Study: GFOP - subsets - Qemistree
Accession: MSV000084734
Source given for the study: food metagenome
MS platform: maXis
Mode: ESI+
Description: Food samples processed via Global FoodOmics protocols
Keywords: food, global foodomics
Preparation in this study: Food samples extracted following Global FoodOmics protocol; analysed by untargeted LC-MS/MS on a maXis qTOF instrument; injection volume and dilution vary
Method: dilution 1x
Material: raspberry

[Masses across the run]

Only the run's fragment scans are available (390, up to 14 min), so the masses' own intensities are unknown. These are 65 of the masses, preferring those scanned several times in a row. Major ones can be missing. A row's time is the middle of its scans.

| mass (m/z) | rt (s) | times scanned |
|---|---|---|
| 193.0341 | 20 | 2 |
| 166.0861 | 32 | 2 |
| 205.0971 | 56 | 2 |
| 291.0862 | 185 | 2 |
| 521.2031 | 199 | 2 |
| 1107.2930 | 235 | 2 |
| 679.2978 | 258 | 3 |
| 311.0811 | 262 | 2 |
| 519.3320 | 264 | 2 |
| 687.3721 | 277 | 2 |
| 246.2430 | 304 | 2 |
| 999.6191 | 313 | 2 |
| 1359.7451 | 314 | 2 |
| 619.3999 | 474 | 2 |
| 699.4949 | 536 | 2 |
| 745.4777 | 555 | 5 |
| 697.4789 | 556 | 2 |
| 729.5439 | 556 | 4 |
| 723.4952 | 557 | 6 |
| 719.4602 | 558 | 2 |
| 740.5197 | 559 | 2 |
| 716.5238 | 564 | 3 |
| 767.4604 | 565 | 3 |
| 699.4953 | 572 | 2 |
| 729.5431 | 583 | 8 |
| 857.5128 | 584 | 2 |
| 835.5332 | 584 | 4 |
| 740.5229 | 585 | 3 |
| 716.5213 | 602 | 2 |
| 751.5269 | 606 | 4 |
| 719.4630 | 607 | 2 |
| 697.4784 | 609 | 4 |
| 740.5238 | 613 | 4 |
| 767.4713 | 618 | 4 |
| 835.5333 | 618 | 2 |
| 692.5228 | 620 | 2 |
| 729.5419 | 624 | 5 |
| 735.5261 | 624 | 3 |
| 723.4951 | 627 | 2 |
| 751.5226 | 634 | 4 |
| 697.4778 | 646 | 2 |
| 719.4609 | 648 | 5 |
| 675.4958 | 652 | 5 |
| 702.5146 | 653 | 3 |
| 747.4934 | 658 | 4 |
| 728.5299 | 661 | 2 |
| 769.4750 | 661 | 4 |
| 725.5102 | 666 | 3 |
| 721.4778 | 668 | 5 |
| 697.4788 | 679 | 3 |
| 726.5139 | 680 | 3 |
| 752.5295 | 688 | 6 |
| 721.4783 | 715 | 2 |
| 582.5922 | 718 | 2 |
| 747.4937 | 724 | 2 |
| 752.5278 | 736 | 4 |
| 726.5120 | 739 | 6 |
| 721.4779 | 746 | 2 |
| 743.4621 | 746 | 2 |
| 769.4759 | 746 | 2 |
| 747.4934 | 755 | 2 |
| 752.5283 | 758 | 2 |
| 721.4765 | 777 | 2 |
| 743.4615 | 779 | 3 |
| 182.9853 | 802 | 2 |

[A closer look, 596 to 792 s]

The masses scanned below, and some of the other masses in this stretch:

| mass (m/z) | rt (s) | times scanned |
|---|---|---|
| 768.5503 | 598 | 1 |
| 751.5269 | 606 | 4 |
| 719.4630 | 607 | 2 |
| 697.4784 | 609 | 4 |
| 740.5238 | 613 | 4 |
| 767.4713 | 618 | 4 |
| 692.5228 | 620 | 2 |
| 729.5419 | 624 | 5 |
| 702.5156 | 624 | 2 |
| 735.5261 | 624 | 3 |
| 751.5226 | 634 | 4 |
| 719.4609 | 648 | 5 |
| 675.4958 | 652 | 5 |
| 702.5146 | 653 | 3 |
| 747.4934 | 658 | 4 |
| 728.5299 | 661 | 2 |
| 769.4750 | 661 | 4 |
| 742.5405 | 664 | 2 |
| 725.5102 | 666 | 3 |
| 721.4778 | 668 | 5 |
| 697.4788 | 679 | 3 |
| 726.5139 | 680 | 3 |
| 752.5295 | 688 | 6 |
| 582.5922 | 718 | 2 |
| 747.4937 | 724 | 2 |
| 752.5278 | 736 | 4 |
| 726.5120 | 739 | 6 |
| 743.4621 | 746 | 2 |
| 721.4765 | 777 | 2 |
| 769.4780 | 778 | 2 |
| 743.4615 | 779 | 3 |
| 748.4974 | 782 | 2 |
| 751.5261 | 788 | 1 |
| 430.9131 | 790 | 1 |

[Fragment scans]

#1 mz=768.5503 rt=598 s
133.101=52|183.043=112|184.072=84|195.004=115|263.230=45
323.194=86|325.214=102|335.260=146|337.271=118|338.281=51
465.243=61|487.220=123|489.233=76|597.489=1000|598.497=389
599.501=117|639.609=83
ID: Best ion formula, uncertain: C43H79NO8P+.
Assigned peaks:
- 133.101: C10H13+
- 195.004: C5H8O6P+
- 325.214: C15H34O5P+
- 335.260: C24H33N+•
- 338.281: C17H41NO3P+
- 597.489: C39H65O4+

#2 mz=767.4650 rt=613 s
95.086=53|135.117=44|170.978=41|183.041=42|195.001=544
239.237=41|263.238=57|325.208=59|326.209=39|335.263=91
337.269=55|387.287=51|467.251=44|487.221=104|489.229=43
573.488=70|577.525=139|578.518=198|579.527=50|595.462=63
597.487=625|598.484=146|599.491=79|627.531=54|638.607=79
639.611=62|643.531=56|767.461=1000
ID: Best ion formula, uncertain: C43H69NaO8P+. Another ion of the same compound would help confirm this.

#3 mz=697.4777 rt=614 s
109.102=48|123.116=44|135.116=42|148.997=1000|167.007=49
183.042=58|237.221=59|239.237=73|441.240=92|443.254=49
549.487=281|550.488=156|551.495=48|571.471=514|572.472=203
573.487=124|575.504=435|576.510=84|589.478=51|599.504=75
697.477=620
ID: Ion C37H71NaO8P+, likely [M+Na]+ of C37H71O8P; structure open.
Assigned peaks:
- 109.102: C8H13+
- 123.116: C9H15+
- 135.116: C10H15+
- 148.997: C2H7NaO4P+
- 167.007: C2H9NaO5P+
- 237.221: C16H29O+
- 239.237: C16H31O+
- 441.240: C21H39NaO6P+
- 443.254: C21H41NaO6P+
- 571.471: C35H64NaO4+
- 573.487: C35H66NaO4+
- 589.478: C35H66NaO5+
- 697.477: C37H71NaO8P+ (precursor)

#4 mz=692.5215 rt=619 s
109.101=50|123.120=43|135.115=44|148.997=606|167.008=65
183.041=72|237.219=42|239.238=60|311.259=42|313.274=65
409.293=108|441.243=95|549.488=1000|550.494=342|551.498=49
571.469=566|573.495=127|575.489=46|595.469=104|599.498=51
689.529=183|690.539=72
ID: Best ion formula, uncertain: C37H75NO8P+.

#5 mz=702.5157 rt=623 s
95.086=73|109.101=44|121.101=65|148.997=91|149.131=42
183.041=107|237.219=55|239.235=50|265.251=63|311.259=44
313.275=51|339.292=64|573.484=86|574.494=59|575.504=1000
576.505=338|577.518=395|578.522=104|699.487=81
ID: Tentatively CCCCCC=CCC=CCCCCCCCC(=O)OCC(COP(=O)(O)OCC)OC(=O)CCCCCCCCCCCCCCC or a related isomer (C39H73O8P, [M+H]+). Likely class: Glycerophospholipids. The selected precursor is its M+1 isotope peak.

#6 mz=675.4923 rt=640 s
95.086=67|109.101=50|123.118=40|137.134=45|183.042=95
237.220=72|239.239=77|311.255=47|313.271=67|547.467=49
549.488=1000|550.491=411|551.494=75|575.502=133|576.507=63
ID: Tentatively CCCCCCCCCC=CCCCCCCCC(=O)OC(COC(=O)CCCCCCCCCCCC)COP(=O)(O)OCC or a related isomer (C37H71O8P, [M+H]+).
Assigned peaks:
- 95.086: C7H11+
- 109.101: C8H13+
- 123.118: C9H15+
- 183.042: C5H12O5P+
- 549.488: C35H65O4+
- 575.502: C37H67O4+

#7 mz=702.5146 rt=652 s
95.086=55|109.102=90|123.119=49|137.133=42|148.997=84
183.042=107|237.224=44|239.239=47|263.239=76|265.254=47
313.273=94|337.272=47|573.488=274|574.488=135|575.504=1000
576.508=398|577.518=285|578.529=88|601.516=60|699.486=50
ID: Tentatively CCCCCC=CCC=CCCCCCCCC(=O)OCC(COP(=O)(O)OCC)OC(=O)CCCCCCCCCCCCCCC or a related isomer (C39H73O8P, [M+H]+). Likely class: Glycerophospholipids. The selected precursor is its M+1 isotope peak.

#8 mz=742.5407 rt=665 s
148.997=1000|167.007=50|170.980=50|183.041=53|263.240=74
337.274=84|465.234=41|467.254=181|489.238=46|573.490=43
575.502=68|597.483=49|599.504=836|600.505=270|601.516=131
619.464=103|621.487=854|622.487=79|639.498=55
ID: The ion is C41H77NO8P+.
Assigned peaks:
- 183.041: C5H12O5P+
- 337.274: C21H37O3+
- 575.502: C37H67O4+
- 599.504: C39H67O4+
- 621.487: C34H70O7P+

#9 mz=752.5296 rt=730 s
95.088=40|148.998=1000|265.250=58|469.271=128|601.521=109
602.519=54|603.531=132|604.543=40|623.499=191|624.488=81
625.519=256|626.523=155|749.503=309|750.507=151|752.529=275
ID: Tentatively CCCCCC=CCC=CCCCCCCCC(=O)OC(COC(=O)CCCCCCCCCCCCCCCCC)COP(=O)(O)OCC or a related isomer (C41H77O8P, [M+Na]+). The selected precursor is its M+1 isotope peak.

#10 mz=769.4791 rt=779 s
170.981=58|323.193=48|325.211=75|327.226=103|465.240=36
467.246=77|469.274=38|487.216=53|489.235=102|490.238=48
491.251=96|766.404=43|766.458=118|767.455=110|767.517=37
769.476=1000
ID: Best ion formula, uncertain: C43H71NaO8P+. Another ion of the same compound would help confirm this.

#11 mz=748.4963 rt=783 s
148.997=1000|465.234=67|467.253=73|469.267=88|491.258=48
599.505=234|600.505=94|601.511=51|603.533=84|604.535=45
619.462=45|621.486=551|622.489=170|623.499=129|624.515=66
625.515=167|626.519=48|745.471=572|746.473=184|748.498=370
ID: Best ion formula, uncertain: C41H73NaO8P+. The selected precursor is its M+1 isotope peak.

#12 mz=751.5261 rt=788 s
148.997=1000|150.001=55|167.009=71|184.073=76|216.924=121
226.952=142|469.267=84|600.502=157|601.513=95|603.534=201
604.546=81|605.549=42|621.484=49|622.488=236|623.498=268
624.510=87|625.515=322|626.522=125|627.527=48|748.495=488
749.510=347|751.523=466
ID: Ion C41H77NaO8P+, likely [M+Na]+ of C41H77O8P; structure open. Likely class: Glycerophospholipids.
Assigned peaks:
- 148.997: C2H7NaO4P+
- 167.009: C2H9NaO5P+
- 469.267: C23H43NaO6P+
- 626.522: C39H71NaO4+•
- 751.523: C41H77NaO8P+ (precursor)

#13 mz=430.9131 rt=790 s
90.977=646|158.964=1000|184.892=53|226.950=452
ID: Reads as salt cluster ion.

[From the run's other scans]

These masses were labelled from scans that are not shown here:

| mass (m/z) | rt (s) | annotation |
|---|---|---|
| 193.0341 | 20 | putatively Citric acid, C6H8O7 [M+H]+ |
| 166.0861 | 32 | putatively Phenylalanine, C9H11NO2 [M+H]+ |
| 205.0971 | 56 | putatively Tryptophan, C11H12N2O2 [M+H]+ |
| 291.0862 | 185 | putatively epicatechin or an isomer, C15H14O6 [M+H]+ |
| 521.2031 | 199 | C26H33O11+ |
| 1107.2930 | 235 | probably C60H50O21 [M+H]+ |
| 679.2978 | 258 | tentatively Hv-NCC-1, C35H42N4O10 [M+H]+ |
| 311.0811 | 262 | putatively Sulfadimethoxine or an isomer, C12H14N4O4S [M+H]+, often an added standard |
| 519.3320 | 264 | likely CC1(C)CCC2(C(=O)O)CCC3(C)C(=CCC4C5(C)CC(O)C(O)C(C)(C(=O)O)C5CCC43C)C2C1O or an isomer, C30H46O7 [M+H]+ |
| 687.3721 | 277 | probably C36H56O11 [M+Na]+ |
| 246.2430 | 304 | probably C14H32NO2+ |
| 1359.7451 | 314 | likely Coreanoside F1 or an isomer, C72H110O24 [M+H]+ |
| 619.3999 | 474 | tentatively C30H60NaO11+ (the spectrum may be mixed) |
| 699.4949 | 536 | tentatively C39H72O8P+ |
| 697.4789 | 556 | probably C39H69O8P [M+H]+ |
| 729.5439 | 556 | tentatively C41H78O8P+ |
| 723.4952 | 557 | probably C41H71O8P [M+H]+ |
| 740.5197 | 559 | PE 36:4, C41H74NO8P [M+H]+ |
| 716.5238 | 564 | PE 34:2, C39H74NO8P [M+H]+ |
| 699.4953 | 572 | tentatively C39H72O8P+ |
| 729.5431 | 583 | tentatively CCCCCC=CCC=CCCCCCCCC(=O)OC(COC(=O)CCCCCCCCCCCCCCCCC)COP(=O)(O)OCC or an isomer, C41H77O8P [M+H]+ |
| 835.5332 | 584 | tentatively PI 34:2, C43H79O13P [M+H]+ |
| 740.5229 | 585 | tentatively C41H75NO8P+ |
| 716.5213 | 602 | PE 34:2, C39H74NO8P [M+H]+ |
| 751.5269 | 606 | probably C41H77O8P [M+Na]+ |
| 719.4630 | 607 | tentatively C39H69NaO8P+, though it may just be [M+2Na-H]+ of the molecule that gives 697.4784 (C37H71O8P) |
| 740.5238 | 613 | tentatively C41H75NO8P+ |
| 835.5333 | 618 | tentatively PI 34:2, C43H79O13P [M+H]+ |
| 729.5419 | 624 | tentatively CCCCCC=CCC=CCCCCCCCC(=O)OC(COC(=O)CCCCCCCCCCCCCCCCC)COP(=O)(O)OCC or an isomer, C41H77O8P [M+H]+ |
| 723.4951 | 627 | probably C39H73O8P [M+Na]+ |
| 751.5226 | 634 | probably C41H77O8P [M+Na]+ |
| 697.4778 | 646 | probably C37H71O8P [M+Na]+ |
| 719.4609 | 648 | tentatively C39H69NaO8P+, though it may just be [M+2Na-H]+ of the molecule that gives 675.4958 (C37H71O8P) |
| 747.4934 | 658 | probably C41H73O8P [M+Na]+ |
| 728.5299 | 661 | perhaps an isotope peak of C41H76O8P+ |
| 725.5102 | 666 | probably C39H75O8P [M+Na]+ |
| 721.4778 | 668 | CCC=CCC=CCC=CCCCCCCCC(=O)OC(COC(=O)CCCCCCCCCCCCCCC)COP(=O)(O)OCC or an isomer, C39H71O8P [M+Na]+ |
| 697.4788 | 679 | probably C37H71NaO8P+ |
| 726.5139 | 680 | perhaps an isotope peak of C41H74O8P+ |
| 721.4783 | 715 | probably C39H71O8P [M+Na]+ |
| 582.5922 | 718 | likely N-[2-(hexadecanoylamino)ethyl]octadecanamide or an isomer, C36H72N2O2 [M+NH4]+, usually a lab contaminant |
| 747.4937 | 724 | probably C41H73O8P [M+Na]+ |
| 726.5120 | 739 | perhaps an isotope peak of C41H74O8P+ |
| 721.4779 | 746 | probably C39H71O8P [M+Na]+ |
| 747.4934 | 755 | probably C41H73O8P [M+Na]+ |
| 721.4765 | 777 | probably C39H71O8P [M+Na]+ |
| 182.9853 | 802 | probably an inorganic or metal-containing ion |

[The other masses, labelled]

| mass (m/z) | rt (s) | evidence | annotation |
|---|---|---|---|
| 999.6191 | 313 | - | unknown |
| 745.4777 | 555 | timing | probably [M+Na]+ of the molecule that gives 723.4952 (C41H71O8P) |
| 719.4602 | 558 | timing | probably [M+Na]+ of the molecule that gives 697.4789 (C39H69O8P) |
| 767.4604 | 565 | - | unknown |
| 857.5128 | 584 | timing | probably [M+Na]+ of the molecule that gives 835.5332 (tentatively PI 34:2) |
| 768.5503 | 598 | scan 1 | tentatively C43H79NO8P+ |
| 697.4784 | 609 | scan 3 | probably C37H71O8P [M+Na]+ |
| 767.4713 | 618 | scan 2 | tentatively C43H69NaO8P+ |
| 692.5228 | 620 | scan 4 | tentatively C37H75NO8P+ |
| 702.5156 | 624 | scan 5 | perhaps an isotope peak of C39H74O8P+ |
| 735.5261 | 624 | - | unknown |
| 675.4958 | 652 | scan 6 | tentatively CCCCCCCCCC=CCCCCCCCC(=O)OC(COC(=O)CCCCCCCCCCCC)COP(=O)(O)OCC or an isomer, C37H71O8P [M+H]+ |
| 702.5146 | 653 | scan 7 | perhaps an isotope peak of C39H74O8P+ |
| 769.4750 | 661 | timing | probably [M+2Na-H]+ of the molecule that gives 747.4934 (C41H73O8P) |
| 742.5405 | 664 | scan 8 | C41H77NO8P+ |
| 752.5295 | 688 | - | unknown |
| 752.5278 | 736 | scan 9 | perhaps an isotope peak of C41H77NaO8P+ |
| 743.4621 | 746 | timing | probably [M+2Na-H]+ of the molecule that gives 721.4779 (C39H71O8P) |
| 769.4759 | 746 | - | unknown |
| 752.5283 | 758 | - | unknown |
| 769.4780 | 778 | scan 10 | tentatively C43H71NaO8P+ |
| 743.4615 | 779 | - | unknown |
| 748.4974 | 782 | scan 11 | perhaps an isotope peak of C41H73NaO8P+ |
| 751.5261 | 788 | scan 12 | probably C41H77O8P [M+Na]+ |
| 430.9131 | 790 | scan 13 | probably a salt cluster ion |

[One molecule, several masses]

- At 556 s, 2 masses probably come from one molecule, C39H69O8P: 697.4789 [M+H]+ and 719.4602 [M+Na]+.
- At 557 s, 2 masses probably come from one molecule, C41H71O8P: 723.4952 [M+H]+ and 745.4777 [M+Na]+.
- At 584 s, 2 masses probably come from one molecule, tentatively PI 34:2 (C43H79O13P): 835.5332 [M+H]+ and 857.5128 [M+Na]+.
- At 658 s, 2 masses probably come from one molecule, C41H73O8P: 747.4934 [M+Na]+ and 769.4750 [M+2Na-H]+.
- At 746 s, 2 masses probably come from one molecule, C39H71O8P: 721.4779 [M+Na]+ and 743.4621 [M+2Na-H]+.